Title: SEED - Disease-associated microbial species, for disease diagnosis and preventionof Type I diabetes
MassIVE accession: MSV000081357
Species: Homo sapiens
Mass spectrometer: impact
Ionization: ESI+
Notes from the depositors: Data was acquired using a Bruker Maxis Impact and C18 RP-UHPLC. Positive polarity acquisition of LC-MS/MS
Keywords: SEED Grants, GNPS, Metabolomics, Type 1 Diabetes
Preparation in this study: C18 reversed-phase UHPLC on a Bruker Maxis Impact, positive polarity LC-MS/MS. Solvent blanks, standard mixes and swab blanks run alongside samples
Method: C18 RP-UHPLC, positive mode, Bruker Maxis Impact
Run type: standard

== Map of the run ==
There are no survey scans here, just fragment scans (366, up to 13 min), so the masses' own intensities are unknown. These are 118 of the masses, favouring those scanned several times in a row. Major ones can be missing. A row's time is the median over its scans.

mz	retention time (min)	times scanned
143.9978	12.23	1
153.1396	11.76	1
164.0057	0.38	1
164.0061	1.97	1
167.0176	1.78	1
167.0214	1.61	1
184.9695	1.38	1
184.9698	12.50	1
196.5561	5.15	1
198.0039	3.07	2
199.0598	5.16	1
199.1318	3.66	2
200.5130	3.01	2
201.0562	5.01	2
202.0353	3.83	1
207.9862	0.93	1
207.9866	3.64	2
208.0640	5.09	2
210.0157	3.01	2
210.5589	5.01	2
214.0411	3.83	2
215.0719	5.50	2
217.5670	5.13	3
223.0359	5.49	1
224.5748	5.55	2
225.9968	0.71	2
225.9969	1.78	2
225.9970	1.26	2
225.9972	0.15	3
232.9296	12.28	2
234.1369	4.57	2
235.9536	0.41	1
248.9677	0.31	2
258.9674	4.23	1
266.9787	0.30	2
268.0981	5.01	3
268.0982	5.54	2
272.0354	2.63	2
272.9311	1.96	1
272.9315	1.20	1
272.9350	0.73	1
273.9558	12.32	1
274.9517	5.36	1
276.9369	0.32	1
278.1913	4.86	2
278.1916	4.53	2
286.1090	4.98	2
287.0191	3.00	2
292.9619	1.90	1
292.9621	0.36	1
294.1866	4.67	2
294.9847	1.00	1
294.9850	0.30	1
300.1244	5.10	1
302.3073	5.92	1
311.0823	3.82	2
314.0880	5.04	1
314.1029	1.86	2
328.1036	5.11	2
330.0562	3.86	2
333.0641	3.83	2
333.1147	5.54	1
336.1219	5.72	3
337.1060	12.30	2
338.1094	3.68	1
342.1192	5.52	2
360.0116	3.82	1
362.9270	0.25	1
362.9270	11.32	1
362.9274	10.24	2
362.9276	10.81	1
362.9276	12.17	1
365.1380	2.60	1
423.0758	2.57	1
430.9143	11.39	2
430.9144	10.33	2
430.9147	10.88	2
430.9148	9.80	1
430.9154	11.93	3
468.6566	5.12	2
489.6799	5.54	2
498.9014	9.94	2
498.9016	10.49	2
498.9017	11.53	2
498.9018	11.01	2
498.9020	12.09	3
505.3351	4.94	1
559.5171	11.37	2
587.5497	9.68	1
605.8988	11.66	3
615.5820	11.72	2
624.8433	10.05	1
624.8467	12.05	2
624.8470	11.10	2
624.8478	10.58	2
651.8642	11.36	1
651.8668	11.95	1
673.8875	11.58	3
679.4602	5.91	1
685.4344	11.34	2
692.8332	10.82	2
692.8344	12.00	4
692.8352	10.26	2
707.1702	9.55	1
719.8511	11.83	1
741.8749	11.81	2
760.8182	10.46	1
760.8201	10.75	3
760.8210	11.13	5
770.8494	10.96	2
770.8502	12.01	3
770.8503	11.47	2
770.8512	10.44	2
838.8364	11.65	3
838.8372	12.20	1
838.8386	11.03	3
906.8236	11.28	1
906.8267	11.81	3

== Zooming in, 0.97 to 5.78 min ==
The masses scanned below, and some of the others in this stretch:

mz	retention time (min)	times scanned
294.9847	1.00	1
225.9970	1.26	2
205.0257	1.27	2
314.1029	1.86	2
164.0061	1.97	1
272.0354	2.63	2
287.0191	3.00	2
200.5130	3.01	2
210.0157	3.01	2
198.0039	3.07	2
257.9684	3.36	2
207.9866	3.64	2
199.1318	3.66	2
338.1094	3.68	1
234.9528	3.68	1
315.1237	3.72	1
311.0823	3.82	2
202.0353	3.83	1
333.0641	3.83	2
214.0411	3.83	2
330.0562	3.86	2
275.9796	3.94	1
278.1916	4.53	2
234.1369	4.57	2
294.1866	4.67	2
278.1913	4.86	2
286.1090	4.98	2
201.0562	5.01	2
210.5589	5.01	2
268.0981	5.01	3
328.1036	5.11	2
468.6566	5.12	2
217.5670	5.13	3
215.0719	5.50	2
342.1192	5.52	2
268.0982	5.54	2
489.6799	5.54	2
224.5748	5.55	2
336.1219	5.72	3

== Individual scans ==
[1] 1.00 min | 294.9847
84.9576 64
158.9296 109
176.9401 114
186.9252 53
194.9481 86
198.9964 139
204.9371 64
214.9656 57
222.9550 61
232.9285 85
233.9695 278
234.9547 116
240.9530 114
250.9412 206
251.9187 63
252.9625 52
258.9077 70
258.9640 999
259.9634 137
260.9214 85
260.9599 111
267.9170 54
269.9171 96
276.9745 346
Reads as inorganic or metal-containing ion.

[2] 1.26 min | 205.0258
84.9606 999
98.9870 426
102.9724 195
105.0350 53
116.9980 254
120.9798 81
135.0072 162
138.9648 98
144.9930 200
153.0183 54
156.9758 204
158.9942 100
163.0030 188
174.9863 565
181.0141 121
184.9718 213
Ion formula probably C9H10KO3+. Another ion of the same compound would help confirm this. Some main peaks are unassigned, so the spectrum may be mixed.

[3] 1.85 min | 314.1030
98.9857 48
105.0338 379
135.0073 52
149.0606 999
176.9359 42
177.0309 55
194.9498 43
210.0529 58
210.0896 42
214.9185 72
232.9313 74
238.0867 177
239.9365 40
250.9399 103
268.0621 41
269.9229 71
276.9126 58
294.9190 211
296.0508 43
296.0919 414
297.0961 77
Ion C17H16NO5+, likely [M+H]+ of C17H15NO5; structure open.
Peak assignments: 105.0338 C7H5O+; 149.0606 C9H9O2+; 238.0867 C15H12NO2+; 268.0621 C15H10NO4+; 296.0919 C17H14NO4+

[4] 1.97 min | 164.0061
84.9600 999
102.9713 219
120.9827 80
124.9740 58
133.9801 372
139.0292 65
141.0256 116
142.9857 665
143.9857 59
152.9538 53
Reads as inorganic or metal-containing ion.

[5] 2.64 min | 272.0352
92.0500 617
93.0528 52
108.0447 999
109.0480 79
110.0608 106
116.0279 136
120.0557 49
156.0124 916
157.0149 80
Tentatively sulfamethizole, Cc1nnc(NS(=O)(=O)c2ccc(N)cc2)s1 (C9H10N4O2S2, [M+H]+). What was isolated is the M+1 isotope of that ion.

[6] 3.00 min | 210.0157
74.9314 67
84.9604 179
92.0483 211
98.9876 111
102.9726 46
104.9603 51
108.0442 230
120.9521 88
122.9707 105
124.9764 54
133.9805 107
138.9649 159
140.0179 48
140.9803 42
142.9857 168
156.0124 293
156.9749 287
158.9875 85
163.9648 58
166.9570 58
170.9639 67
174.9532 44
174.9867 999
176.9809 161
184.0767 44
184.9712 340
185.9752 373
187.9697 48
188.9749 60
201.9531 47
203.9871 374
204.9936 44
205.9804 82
Reads as inorganic or metal-containing ion.

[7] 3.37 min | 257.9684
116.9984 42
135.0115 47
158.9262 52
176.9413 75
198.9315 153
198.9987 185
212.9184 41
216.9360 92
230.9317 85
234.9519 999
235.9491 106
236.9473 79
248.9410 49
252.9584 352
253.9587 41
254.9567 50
Reads as inorganic or metal-containing ion.

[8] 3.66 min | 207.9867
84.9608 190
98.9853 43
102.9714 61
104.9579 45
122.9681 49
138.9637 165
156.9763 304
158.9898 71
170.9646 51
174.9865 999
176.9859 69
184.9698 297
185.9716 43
Reads as inorganic or metal-containing ion.

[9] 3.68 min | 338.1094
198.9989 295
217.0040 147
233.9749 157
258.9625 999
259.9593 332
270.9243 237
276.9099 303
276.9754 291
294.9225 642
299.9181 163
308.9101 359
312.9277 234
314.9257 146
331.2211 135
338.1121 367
Ion formula probably C18H18NaO5+. What was isolated is the M+1 isotope of that ion.

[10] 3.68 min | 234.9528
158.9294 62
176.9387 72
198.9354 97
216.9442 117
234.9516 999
Reads as inorganic or metal-containing ion. A better scan would help confirm this.

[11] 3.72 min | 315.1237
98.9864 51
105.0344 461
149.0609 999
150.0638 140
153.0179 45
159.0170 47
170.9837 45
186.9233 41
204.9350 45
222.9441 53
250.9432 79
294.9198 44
Likely Diethylene glycol dibenzoate, O=C(OCCOCCOC(=O)c1ccccc1)c1ccccc1 (C18H18O5, [M+H]+). A better scan would help confirm this.
Ranked candidates for C18H18O5 [M+H]+: 0.76 Diethylene glycol dibenzoate, O=C(OCCOCCOC(=O)c1ccccc1)c1ccccc1; 0.24 something else
Peak assignments: 105.0344 C7H5O+ benzoyl; 149.0609 C9H9O2+ (piece *CCOC(=O)c1ccccc1); 153.0179 C7H5O4+

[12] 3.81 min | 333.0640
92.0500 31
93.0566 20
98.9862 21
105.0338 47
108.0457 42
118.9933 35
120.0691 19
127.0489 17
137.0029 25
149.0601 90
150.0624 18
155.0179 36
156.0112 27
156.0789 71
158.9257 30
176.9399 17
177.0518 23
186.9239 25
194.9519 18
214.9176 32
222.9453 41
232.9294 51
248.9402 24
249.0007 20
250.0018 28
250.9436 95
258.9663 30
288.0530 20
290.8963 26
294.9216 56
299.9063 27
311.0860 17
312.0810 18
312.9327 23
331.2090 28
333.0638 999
Ion formula C12H14N4NaO4S+; adduct and structure open. Another ion of the same compound would help confirm this.

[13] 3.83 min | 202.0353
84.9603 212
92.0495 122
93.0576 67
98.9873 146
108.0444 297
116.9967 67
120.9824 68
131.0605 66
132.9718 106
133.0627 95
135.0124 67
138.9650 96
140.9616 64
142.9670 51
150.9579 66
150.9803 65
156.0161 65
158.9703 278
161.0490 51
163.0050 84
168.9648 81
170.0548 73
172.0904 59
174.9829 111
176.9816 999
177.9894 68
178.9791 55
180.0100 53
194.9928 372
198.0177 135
Reads as inorganic or metal-containing ion.

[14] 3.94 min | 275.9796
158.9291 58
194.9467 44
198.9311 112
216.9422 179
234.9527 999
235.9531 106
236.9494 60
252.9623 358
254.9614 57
Reads as inorganic or metal-containing ion.

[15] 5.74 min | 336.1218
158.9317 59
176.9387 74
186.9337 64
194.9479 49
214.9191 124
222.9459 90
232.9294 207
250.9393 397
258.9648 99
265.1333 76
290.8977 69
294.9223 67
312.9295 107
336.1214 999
Ion formula probably C18H19NNaO4+. A better scan would help confirm this.

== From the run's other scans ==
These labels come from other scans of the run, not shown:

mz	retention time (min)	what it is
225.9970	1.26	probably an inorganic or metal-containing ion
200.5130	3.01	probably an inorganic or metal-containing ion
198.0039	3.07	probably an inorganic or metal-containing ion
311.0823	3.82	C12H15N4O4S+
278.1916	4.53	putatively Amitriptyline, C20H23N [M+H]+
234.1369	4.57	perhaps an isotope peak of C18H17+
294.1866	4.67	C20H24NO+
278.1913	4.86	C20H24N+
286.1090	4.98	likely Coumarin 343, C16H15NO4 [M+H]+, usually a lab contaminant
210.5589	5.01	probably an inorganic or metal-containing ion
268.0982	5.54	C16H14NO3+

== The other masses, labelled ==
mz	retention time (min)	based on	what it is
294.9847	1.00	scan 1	probably an inorganic or metal-containing ion
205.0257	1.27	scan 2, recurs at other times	tentatively C9H10KO3+ (the spectrum may be mixed) (perhaps background, or a peak's tail)
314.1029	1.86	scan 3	probably C17H15NO5 [M+H]+
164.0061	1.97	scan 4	probably an inorganic or metal-containing ion
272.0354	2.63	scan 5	perhaps an isotope peak of C9H11N4O2S2+
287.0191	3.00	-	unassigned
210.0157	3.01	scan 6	probably an inorganic or metal-containing ion
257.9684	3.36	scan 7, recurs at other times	probably an inorganic or metal-containing ion (perhaps background, or a peak's tail)
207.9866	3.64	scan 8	probably an inorganic or metal-containing ion
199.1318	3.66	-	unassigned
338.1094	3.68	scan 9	perhaps an isotope peak of C18H18NaO5+
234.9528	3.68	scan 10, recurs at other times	probably an inorganic or metal-containing ion (perhaps background, or a peak's tail)
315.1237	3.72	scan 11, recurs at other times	likely Diethylene glycol dibenzoate, C18H18O5 [M+H]+, usually a lab contaminant (perhaps background, or a peak's tail)
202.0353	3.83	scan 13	probably an inorganic or metal-containing ion
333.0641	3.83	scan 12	probably C12H14N4NaO4S+
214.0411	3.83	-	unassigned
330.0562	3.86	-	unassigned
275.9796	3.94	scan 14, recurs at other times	probably an inorganic or metal-containing ion (perhaps background, or a peak's tail)
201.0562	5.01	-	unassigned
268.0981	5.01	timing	probably [M+H-H2O]+ of the molecule that gives 286.1090 (likely Coumarin 343), usually a lab contaminant
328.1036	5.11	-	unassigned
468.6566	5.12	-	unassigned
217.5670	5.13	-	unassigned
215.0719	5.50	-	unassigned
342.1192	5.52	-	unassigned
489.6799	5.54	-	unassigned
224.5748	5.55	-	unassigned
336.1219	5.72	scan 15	tentatively C18H19NNaO4+

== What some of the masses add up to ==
- At 4.98 min, 2 masses probably come from one molecule, likely Coumarin 343 (C16H15NO4), usually a lab contaminant: 286.1090 [M+H]+ and 268.0981 [M+H-H2O]+.